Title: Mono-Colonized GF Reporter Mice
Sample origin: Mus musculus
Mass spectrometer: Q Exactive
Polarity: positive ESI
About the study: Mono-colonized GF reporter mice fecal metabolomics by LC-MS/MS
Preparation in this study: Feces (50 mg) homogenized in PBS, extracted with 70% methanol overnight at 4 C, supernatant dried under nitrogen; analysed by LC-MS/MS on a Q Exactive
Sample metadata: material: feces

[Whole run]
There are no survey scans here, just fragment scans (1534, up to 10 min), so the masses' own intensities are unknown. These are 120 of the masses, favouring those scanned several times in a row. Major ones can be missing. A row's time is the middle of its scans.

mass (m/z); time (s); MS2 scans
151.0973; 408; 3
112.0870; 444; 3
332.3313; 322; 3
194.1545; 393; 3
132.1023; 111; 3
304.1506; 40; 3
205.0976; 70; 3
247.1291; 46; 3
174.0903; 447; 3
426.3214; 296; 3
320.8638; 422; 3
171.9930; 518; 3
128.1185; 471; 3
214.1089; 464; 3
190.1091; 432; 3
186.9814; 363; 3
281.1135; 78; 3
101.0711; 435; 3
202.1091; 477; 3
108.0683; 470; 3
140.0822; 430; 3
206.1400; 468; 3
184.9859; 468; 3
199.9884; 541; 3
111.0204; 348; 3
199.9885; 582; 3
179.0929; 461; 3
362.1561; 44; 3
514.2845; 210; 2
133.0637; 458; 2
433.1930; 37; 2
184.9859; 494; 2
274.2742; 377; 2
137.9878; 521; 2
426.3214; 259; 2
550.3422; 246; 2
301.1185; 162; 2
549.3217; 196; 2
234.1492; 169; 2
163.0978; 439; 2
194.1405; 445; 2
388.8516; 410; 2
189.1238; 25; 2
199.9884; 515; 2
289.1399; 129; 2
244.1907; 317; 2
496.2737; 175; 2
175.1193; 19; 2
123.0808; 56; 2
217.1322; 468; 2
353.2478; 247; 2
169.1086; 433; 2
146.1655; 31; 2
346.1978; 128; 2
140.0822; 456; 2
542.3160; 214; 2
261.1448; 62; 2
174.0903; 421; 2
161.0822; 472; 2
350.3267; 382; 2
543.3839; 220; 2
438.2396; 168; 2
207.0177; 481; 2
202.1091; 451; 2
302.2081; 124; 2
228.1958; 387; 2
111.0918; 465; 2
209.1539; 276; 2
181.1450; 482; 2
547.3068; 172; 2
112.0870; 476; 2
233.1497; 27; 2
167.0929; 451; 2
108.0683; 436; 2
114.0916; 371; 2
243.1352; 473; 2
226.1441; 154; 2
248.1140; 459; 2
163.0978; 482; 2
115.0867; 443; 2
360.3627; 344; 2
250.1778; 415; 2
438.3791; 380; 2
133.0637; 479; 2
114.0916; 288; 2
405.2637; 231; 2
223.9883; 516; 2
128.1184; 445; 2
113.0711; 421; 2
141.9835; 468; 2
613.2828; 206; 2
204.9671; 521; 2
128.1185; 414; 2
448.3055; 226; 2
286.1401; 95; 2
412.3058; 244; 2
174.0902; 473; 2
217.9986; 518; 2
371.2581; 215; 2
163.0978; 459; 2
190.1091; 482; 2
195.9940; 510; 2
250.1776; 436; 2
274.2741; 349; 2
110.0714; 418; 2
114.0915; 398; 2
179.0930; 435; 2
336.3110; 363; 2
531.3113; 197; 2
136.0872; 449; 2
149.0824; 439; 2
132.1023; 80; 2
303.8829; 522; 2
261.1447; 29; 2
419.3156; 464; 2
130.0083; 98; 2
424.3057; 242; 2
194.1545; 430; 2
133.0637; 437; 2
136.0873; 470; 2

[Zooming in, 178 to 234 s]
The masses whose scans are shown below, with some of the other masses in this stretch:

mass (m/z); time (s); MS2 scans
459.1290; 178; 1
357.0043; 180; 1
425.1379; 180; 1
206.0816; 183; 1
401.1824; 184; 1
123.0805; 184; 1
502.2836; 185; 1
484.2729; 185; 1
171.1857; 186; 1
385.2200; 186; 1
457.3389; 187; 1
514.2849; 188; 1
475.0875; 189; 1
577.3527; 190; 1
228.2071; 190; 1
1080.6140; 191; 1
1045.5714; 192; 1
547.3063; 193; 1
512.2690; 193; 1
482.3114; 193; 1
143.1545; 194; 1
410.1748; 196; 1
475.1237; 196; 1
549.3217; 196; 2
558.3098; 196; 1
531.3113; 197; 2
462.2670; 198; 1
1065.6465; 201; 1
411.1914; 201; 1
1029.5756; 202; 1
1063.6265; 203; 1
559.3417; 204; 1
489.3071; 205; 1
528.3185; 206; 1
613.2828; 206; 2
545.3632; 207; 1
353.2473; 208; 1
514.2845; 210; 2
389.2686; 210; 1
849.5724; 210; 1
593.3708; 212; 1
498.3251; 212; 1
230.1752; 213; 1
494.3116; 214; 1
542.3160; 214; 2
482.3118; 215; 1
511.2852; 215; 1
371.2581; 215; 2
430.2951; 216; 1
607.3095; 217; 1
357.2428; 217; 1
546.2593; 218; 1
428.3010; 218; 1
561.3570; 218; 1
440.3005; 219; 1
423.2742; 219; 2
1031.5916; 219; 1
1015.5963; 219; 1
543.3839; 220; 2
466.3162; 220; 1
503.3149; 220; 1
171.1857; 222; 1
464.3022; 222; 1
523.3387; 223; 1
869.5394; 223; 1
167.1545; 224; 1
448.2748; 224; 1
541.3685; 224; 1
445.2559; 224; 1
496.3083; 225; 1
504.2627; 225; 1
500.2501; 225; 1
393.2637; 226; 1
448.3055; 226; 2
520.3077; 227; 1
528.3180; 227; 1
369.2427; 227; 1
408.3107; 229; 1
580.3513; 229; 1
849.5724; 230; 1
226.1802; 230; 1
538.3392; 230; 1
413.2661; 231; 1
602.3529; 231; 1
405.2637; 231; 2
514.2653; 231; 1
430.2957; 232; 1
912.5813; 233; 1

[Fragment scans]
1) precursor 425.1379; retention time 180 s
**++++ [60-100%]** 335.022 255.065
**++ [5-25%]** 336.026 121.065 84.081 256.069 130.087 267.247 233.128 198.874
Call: Low-mass fragments fit 130.087 C6H12NO2+, 121.065 C8H9O+, 84.081 C5H10N+. Tentative formulas, best first: C19H25N2O7S+ 0.13.

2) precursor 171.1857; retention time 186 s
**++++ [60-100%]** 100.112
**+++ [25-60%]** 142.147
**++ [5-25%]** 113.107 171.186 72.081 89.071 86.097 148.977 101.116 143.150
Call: Likely formula C10H22N2 ([M+H]+, ion C10H23N2+). Estimated probability 0.89.
Annotated peaks: 72.081 C4H10N+; 86.097 C5H12N+; 100.112 C6H14N+; 113.107 C6H13N2+; 171.186 precursor
Candidates for C10H22N2 [M+H]+, with the chance of each: 0.17 N,N,N',N'-tetraethylethene-1,2-diamine, CCN(C=CN(CC)CC)CC; 0.83 none of these

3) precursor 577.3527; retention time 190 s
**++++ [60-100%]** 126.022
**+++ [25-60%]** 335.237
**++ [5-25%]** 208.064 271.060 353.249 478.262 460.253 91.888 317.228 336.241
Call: No confident match or formula.

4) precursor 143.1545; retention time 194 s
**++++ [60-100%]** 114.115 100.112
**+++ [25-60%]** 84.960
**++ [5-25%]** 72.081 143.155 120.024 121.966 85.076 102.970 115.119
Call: Likely formula C8H18N2 ([M+H]+, ion C8H19N2+). Estimated probability 0.74.
Annotated peaks: 72.081 C4H10N+; 85.076 C4H9N2+; 100.112 C6H14N+; 143.155 precursor

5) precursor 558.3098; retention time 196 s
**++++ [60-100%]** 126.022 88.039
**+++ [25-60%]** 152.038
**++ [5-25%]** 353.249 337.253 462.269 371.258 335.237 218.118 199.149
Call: Tentative composition C28H48NO8S+. Estimated probability 0.80.
Annotated peaks: 88.039 C3H6NO2+; 126.022 C2H8NO3S+; 152.038 C4H10NO3S+; 199.149 C15H19+; 218.118 C13H16NO2+; 371.258 C24H35O3+; 462.269 C26H40NO4S+

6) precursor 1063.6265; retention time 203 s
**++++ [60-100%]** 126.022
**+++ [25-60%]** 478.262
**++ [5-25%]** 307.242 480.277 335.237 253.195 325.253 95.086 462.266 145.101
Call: Low-mass fragments fit 145.101 C11H13+, 95.086 C7H11+.

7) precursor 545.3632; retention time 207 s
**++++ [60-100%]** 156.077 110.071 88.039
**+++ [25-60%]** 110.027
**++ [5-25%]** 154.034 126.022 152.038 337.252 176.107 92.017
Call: Low-mass fragments fit 156.077 C6H10N3O2+, 110.071 C5H8N3+, 88.039 C3H6NO2+. Commonly read as 110.071 (histidine immonium), though other structures fit.

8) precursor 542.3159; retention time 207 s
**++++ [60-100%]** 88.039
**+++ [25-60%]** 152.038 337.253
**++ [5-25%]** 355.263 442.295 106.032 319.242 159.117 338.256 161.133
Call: Likely formula C28H47NO7S ([M+H]+, ion C28H48NO7S+). Estimated probability 0.92.
Annotated peaks: 88.039 C3H6NO2+; 106.032 C3H8NOS+; 152.038 C4H10NO3S+; 159.117 C12H15+; 161.133 C12H17+; 355.263 C24H35O2+; 442.295 C27H40NO4+

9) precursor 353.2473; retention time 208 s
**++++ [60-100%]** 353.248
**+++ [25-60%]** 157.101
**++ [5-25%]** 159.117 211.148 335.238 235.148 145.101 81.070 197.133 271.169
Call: Ion formula C24H33O2+; adduct and structure open. Estimated probability 0.99.
Annotated peaks: 81.070 C6H9+; 145.101 C11H13+; 157.101 C12H13+; 159.117 C12H15+; 197.133 C15H17+; 211.148 C16H19+; 235.148 C18H19+; 271.169 C18H23O2+; 335.238 C24H31O+; 353.248 precursor

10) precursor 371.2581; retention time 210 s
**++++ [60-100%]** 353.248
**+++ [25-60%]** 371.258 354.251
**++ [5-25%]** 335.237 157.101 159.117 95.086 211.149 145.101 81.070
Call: Ion formula C24H35O3+; adduct and structure open. Possibly formed in the source. Estimated probability 1.00.
Annotated peaks: 81.070 C6H9+; 95.086 C7H11+; 145.101 C11H13+; 157.101 C12H13+; 159.117 C12H15+; 211.149 C16H19+; 335.237 C24H31O+; 353.248 C24H33O2+; 371.258 precursor

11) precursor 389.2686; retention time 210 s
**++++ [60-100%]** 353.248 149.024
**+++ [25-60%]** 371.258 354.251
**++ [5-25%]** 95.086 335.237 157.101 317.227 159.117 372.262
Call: Ion formula C24H37O4+; adduct and structure open. Estimated probability 1.00.
Annotated peaks: 95.086 C7H11+; 149.024 C8H5O3+; 157.101 C12H13+; 159.117 C12H15+; 317.227 C24H29+; 335.237 C24H31O+; 353.248 C24H33O2+; 371.258 C24H35O3+

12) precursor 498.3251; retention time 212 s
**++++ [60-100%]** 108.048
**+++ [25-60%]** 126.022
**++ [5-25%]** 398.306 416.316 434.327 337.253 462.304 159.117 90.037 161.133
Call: Likely formula C27H47NO5S ([M+H]+, ion C27H48NO5S+). Estimated probability 0.85.
Annotated peaks: 90.037 C3H8NS+; 108.048 C3H10NOS+; 126.022 C2H8NO3S+; 159.117 C12H15+; 161.133 C12H17+; 337.253 C24H33O+; 398.306 C26H40NO2+; 416.316 C26H42NO3+; 434.327 C26H44NO4+; 462.304 C27H44NO3S+
Candidates for C27H47NO5S [M+H]+, with the chance of each: 0.17 CC(CCC(=O)NCCS(C)=O)C1CCC2C3C(O)C(O)C4CC(O)CCC4(C)C3CCC12C (in silico); 0.05 CC(CCC(=O)NCCS(C)=O)C1CCC2C3C(O)CC4CC(O)CCC4(C)C3CC(O)C12C; 0.78 none of these

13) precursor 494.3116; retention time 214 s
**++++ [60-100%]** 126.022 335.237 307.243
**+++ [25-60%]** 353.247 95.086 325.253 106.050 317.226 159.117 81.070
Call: Likely formula C27H43NO7 ([M+H]+, ion C27H44NO7+). Estimated probability 0.95.
Annotated peaks: 81.070 C6H9+; 95.086 C7H11+; 106.050 C3H8NO3+; 159.117 C12H15+; 317.226 C24H29+; 325.253 C23H33O+; 335.237 C24H31O+; 353.247 C24H33O2+
Candidates for C27H43NO7 [M+H]+, with the chance of each: 0.15 CC(=CCC(=O)NC(CO)C(=O)O)C1CCC2C3C(O)C(O)C4CC(O)CCC4(C)C3CCC12C (in silico); 0.85 none of these

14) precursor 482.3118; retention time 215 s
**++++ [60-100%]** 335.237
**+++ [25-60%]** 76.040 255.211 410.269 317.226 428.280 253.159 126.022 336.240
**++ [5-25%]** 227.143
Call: Likely formula C26H43NO7 ([M+H]+, ion C26H44NO7+). Estimated probability 0.93.
Annotated peaks: 76.040 C2H6NO2+; 227.143 C16H19O+; 253.159 C18H21O+; 255.211 C19H27+; 317.226 C24H29+; 335.237 C24H31O+; 410.269 C26H36NO3+; 428.280 C26H38NO4+
Candidates for C26H43NO7 [M+H]+, with the chance of each: 0.06 CC(CCC(=O)NCC(=O)O)C1CCC2C3C(O)CC4C(O)C(O)CCC4(C)C3CC(O)C12C; 0.05 CC(CCC(=O)NCC(=O)O)C1CCC2C3C(O)C(O)C4CC(O)CCC4(C)C3CC(O)C12C (in silico); 0.03 CC(CCC(=O)NCC(=O)O)C1CCC2C3C(O)CC4CC(O)CC(O)C4(C)C3CC(O)C12C (in silico); 0.86 none of these

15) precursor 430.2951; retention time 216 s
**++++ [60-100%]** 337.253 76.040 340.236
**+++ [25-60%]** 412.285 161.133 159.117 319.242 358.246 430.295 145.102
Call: Ion formula C26H40NO4+; adduct and structure open. Estimated probability 1.00.
Annotated peaks: 76.040 C2H6NO2+; 145.102 C11H13+; 159.117 C12H15+; 161.133 C12H17+; 319.242 C24H31+; 337.253 C24H33O+; 412.285 C26H38NO3+; 430.295 precursor

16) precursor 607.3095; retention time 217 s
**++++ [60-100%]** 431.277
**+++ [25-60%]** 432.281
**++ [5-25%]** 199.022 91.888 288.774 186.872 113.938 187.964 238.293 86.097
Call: [M+Na]+ of C30H48O11; a weak lead is CC(CCC(=O)O)C1CCC2C3C(OC4OC(C(=O)O)C(O)C(O)C4O)C(O)C4CC(O)CCC4(C)C3CCC12C or something close to it. Another ion of the same compound would help confirm this. Estimated probability 0.51.
Annotated peaks: 199.022 C6H8NaO6+; 431.277 C24H40NaO5+

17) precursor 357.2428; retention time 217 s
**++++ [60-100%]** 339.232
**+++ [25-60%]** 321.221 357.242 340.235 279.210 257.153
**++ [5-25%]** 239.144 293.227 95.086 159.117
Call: Precursor ion composition C23H33O3+; no structure assigned.
Annotated peaks: 95.086 C7H11+; 159.117 C12H15+; 239.144 C17H19O+; 257.153 C17H21O2+; 279.210 C21H27+; 293.227 C22H29+; 321.221 C23H29O+; 339.232 C23H31O2+; 357.242 precursor

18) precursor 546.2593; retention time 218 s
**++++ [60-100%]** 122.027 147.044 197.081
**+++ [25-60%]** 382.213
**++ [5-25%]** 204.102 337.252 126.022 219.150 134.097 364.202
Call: Tentative composition C31H36N3O6+. This scan alone may not settle the call. Estimated probability 0.73.
Annotated peaks: 134.097 C9H12N+; 147.044 C9H7O2+; 197.081 C10H13O4+; 204.102 C12H14NO2+; 219.150 C13H19N2O+; 364.202 C22H26N3O2+; 382.213 C22H28N3O3+

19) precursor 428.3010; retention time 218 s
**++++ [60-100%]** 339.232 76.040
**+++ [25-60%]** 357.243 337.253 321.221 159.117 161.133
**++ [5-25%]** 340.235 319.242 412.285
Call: Tentative composition C23H42NO6+. Estimated probability 0.84. Likely class: Steroids and steroid derivatives.
Annotated peaks: 159.117 C12H15+; 161.133 C12H17+; 339.232 C23H31O2+; 357.243 C23H33O3+

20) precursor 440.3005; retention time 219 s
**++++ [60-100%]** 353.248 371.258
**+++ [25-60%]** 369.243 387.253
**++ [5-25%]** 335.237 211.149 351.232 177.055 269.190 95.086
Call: Likely formula C24H38O6 ([M+NH4]+, ion C24H42NO6+).

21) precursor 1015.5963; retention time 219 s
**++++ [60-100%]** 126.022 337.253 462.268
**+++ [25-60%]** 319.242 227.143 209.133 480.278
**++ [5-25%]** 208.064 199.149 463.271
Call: Unknown.

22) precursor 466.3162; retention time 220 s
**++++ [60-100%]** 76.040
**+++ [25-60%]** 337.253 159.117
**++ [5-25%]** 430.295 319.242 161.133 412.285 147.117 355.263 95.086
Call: Tentatively glycocholic acid, CC(CCC(=O)NCC(=O)O)C1CCC2C3C(O)CC4CC(O)CCC4(C)C3CC(O)C12C (C26H43NO6, [M+H]+). Estimated probability 0.53.
Annotated peaks: 76.040 C2H6NO2+; 95.086 C7H11+; 147.117 C11H15+; 159.117 C12H15+; 161.133 C12H17+; 319.242 C24H31+; 337.253 C24H33O+; 355.263 C24H35O2+; 412.285 C26H38NO3+; 430.295 C26H40NO4+
Candidates for C26H43NO6 [M+H]+, with the chance of each: 0.53 glycocholic acid, CC(CCC(=O)NCC(=O)O)C1CCC2C3C(O)CC4CC(O)CCC4(C)C3CC(O)C12C; 0.07 CC(CCC(=O)NCC(=O)O)C1CCC2C3(O)CCC4CC(O)CCC4(C)C3CC(O)C12C; 0.06 glycohyocholic acid, CC(CCC(=O)NCC(=O)O)C1CCC2C3C(O)C(O)C4CC(O)CCC4(C)C3CCC12C; 0.34 none of these

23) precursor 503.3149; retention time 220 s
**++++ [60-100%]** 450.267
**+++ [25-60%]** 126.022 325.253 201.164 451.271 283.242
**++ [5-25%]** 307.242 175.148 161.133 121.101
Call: Tentatively CC(CC(=O)NCCS(=O)(=O)O)C1CCC2C3C(O)CC4CC(O)CCC4(C)C3CCC12C (C25H43NO6S, [M+NH4]+). Estimated probability 0.59.
Annotated peaks: 121.101 C9H13+; 126.022 C2H8NO3S+; 161.133 C12H17+; 175.148 C13H19+; 201.164 C15H21+; 325.253 C23H33O+; 450.267 C25H40NO4S+
Candidates for C25H43NO6S [M+NH4]+, with the chance of each: 0.59 CC(CC(=O)NCCS(=O)(=O)O)C1CCC2C3C(O)CC4CC(O)CCC4(C)C3CCC12C; 0.08 CC(CC(=O)NCCS(=O)(=O)O)C1CCC2C1C(C)CC1C2C(O)CC2CC(O)CCC21C; 0.33 none of these

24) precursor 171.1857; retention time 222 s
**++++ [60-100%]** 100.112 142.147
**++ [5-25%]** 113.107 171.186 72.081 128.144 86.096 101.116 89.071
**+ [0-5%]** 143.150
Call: Likely formula C10H22N2 ([M+H]+, ion C10H23N2+). Estimated probability 0.89.
Annotated peaks: 72.081 C4H10N+; 86.096 C5H12N+; 100.112 C6H14N+; 113.107 C6H13N2+; 128.144 C8H18N+; 171.186 precursor
Candidates for C10H22N2 [M+H]+, with the chance of each: 0.17 N,N,N',N'-tetraethylethene-1,2-diamine, CCN(C=CN(CC)CC)CC; 0.83 none of these

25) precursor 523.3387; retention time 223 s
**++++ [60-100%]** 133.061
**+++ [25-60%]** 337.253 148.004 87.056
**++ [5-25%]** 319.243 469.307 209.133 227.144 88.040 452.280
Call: Likely Asn-CA, CC(CCC(=O)NC(CC(N)=O)C(=O)O)C1CCC2C3C(O)CC4CC(O)CCC4(C)C3CC(O)C12C or a close isomer (C28H46N2O7, [M+H]+). Estimated probability 0.74. Likely class: Steroids and steroid derivatives.
Annotated peaks: 87.056 C3H7N2O+; 88.040 C3H6NO2+; 133.061 C4H9N2O3+; 209.133 C16H17+; 227.144 C16H19O+; 452.280 C28H38NO4+; 469.307 C28H41N2O4+
Candidates for C28H46N2O7 [M+H]+, with the chance of each: 0.13 Asn-CA, CC(CCC(=O)NC(CC(N)=O)C(=O)O)C1CCC2C3C(O)CC4CC(O)CCC4(C)C3CC(O)C12C; 0.87 none of these

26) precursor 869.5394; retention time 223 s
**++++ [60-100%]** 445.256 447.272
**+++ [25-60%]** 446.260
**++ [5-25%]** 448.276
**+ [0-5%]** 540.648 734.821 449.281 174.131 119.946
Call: Tentative composition C48H78NaO12+. Estimated probability 0.76.
Annotated peaks: 445.256 C24H38NaO6+; 447.272 C24H40NaO6+

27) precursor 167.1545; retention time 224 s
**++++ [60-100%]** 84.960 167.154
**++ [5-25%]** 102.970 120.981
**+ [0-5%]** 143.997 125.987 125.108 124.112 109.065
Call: Tentative composition C10H19N2+. The call may need more than this one scan. Some main peaks are unassigned, so the spectrum may be mixed.

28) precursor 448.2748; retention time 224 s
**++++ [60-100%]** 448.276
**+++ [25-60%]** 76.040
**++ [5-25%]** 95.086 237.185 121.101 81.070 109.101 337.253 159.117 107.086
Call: Low-mass fragments fit 159.117 C12H15+, 121.101 C9H13+, 109.101 C8H13+, 107.086 C8H11+, 95.086 C7H11+, 81.070 C6H9+, 76.040 C2H6NO2+.

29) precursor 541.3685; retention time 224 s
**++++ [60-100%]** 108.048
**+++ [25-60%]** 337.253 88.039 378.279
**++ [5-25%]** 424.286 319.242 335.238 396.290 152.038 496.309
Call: Low-mass fragments fit 88.039 C3H6NO2+. Tentative formulas, best first: C29H53N2O5S+ 0.09.

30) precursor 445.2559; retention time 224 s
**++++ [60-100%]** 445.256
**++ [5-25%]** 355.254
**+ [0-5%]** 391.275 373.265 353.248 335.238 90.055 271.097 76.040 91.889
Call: Tentative composition C24H38NaO6+.

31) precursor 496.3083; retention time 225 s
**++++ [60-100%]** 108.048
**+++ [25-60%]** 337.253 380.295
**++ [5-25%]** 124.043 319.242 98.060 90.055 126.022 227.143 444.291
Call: Tentatively CC(CCC(=O)NCCS(C)=O)C1CCC2C3C(=O)CC4CC(O)CCC4(C)C3CC(O)C12C (C27H45NO5S, [M+H]+). This scan alone may not settle the call. Estimated probability 0.52.
Annotated peaks: 90.055 C3H8NO2+; 98.060 C5H8NO+; 108.048 C3H10NOS+; 124.043 C3H10NO2S+; 126.022 C2H8NO3S+; 227.143 C16H19O+; 319.242 C24H31+; 337.253 C24H33O+; 380.295 C26H38NO+
Candidates for C27H45NO5S [M+H]+, with the chance of each: 0.52 CC(CCC(=O)NCCS(C)=O)C1CCC2C3C(=O)CC4CC(O)CCC4(C)C3CC(O)C12C; 0.48 none of these

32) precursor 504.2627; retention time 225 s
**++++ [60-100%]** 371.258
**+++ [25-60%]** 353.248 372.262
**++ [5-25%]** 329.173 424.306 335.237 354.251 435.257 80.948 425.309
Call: Likely formula C24H38O8S ([M+NH4]+, ion C24H42NO8S+).

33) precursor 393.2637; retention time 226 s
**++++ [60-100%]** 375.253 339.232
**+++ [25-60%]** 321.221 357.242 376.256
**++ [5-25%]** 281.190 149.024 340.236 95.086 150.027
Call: Ion formula C23H37O5+; adduct and structure open. Estimated probability 1.00.
Annotated peaks: 95.086 C7H11+; 149.024 C8H5O3+; 281.190 C20H25O+; 321.221 C23H29O+; 339.232 C23H31O2+; 357.242 C23H33O3+; 375.253 C23H35O4+

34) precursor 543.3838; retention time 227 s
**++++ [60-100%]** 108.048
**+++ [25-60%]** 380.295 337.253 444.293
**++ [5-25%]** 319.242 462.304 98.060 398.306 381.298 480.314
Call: Tentative composition C29H55N2O5S+. The call may need more than this one scan. Estimated probability 0.50.
Annotated peaks: 98.060 C5H8NO+; 108.048 C3H10NOS+; 319.242 C16H35N2O2S+; 337.253 C16H37N2O3S+; 380.295 C26H38NO+; 398.306 C26H40NO2+; 444.293 C27H42NO2S+; 462.304 C27H44NO3S+; 480.314 C27H46NO4S+

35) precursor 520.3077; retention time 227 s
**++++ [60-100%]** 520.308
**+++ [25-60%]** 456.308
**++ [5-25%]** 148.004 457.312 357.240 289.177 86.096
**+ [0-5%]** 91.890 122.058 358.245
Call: Likely formula C27H47NO5S ([M+Na]+, ion C27H47NNaO5S+). Estimated probability 0.74.
Annotated peaks: 86.096 C5H12N+; 122.058 C5H9NNaO+; 148.004 C2H7NNaO3S+; 289.177 C16H26NaO3+; 357.240 C21H34NaO3+; 456.308 C26H43NNaO4+; 520.308 precursor

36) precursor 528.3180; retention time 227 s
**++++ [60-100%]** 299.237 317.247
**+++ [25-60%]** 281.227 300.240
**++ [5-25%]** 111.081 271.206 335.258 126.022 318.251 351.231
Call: Likely formula C27H42O9 ([M+NH4]+, ion C27H46NO9+). Estimated probability 0.88. Likely class: Steroids and steroid derivatives. This scan alone may not settle the call.
Annotated peaks: 111.081 C7H11O+; 271.206 C19H27O+; 281.227 C21H29+; 299.237 C21H31O+; 317.247 C21H33O2+; 335.258 C21H35O3+; 351.231 C24H31O2+

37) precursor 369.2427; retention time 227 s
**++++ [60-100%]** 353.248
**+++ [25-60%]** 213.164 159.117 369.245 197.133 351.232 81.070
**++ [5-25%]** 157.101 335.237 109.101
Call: Ion formula C24H33O3+; adduct and structure open. Possibly formed in the source. Estimated probability 0.93.
Annotated peaks: 81.070 C6H9+; 109.101 C8H13+; 157.101 C12H13+; 159.117 C12H15+; 197.133 C15H17+; 213.164 C16H21+; 351.232 C24H31O2+; 369.245 precursor

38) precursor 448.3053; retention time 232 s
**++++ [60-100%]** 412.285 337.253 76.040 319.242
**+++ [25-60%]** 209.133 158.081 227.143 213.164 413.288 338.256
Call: Ion formula C26H42NO5+; adduct and structure open. Estimated probability 1.00.
Annotated peaks: 76.040 C2H6NO2+; 158.081 C7H12NO3+; 209.133 C16H17+; 213.164 C16H21+; 227.143 C16H19O+; 319.242 C24H31+; 337.253 C24H33O+; 412.285 C26H38NO3+

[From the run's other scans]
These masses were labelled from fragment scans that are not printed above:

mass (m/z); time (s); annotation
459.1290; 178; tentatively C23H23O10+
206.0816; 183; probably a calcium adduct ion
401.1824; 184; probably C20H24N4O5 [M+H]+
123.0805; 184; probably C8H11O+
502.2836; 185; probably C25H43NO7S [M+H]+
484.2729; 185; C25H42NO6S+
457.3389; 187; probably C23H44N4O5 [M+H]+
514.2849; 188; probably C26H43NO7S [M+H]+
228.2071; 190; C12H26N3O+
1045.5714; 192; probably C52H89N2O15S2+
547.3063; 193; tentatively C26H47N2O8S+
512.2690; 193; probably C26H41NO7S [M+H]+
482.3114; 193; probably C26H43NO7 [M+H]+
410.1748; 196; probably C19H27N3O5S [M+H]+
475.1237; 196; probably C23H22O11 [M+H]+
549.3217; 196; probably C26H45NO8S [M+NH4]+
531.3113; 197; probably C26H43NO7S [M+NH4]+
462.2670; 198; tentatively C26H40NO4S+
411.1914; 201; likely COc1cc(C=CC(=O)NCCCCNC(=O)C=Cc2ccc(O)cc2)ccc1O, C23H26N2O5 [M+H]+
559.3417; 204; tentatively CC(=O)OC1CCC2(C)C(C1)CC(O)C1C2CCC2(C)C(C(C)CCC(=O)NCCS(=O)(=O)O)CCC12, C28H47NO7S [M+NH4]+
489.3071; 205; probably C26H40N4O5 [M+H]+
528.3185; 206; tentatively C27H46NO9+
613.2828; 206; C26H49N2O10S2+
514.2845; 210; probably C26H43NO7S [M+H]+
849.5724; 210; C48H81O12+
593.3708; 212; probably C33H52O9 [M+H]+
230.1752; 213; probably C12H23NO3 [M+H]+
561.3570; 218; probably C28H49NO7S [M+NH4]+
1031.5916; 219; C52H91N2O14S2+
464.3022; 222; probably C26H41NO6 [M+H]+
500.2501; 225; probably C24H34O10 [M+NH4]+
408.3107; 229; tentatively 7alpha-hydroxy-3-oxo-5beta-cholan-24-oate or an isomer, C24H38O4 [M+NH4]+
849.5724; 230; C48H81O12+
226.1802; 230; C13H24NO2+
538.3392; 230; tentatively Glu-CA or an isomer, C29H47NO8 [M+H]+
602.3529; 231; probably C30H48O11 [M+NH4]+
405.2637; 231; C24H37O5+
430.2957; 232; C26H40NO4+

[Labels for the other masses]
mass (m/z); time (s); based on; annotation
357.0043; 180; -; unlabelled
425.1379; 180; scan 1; unlabelled
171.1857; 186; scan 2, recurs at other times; probably C10H22N2 [M+H]+ (perhaps background, or a peak's tail)
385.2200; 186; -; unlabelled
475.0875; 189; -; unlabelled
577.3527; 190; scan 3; unlabelled
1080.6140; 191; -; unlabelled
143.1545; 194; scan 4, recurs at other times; probably C8H18N2 [M+H]+ (perhaps background, or a peak's tail)
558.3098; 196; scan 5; tentatively C28H48NO8S+
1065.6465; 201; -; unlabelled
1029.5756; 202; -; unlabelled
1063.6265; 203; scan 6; unlabelled
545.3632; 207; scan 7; unlabelled
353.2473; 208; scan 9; C24H33O2+
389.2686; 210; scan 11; C24H37O4+
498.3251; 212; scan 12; probably C27H47NO5S [M+H]+
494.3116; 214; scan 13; probably C27H43NO7 [M+H]+
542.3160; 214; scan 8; probably C28H47NO7S [M+H]+
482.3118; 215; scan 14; probably C26H43NO7 [M+H]+
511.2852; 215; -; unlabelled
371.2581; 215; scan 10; C24H35O3+
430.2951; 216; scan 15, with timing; probably [M+H-2H2O]+ of the molecule that gives 466.3162 (tentatively glycocholic acid)
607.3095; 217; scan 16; tentatively CC(CCC(=O)O)C1CCC2C3C(OC4OC(C(=O)O)C(O)C(O)C4O)C(O)C4CC(O)CCC4(C)C3CCC12C or an isomer, C30H48O11 [M+Na]+
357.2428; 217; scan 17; C23H33O3+
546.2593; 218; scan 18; tentatively C31H36N3O6+
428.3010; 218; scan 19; tentatively C23H42NO6+
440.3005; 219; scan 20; probably C24H38O6 [M+NH4]+
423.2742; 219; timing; probably [M+H]+ of the molecule that gives 440.3005 (C24H38O6)
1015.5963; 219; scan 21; unlabelled
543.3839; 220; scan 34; tentatively C29H55N2O5S+
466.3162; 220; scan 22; tentatively glycocholic acid, C26H43NO6 [M+H]+
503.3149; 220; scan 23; tentatively CC(CC(=O)NCCS(=O)(=O)O)C1CCC2C3C(O)CC4CC(O)CCC4(C)C3CCC12C, C25H43NO6S [M+NH4]+
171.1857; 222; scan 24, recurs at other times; probably C10H22N2 [M+H]+ (perhaps background, or a peak's tail)
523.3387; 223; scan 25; likely Asn-CA or an isomer, C28H46N2O7 [M+H]+
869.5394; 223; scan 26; tentatively C48H78NaO12+
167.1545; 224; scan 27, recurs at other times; tentatively C10H19N2+ (the spectrum may be mixed) (perhaps background, or a peak's tail)
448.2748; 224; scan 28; unlabelled
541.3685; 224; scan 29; unlabelled
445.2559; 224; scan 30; tentatively C24H38NaO6+
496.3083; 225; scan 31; tentatively CC(CCC(=O)NCCS(C)=O)C1CCC2C3C(=O)CC4CC(O)CCC4(C)C3CC(O)C12C, C27H45NO5S [M+H]+
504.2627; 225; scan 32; probably C24H38O8S [M+NH4]+
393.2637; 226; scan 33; C23H37O5+
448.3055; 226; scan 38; C26H42NO5+
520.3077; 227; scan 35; probably C27H47NO5S [M+Na]+
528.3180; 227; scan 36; probably C27H42O9 [M+NH4]+
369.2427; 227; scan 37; probably C24H33O3+
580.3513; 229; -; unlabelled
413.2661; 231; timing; probably [M+Na]+ of the molecule that gives 408.3107 (tentatively 7alpha-hydroxy-3-oxo-5beta-cholan-24-oate or an isomer)
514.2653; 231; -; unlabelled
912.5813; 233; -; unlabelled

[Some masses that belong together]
- At 219 s, 2 masses probably come from one molecule, C24H38O6: 440.3005 [M+NH4]+ and 423.2742 [M+H]+.
- At 220 s, 2 masses probably come from one molecule, tentatively glycocholic acid (C26H43NO6): 466.3162 [M+H]+ and 430.2951 [M+H-2H2O]+.
- At 229 s, 2 masses probably come from one molecule, tentatively 7alpha-hydroxy-3-oxo-5beta-cholan-24-oate or an isomer (C24H38O4): 408.3107 [M+NH4]+ and 413.2661 [M+Na]+.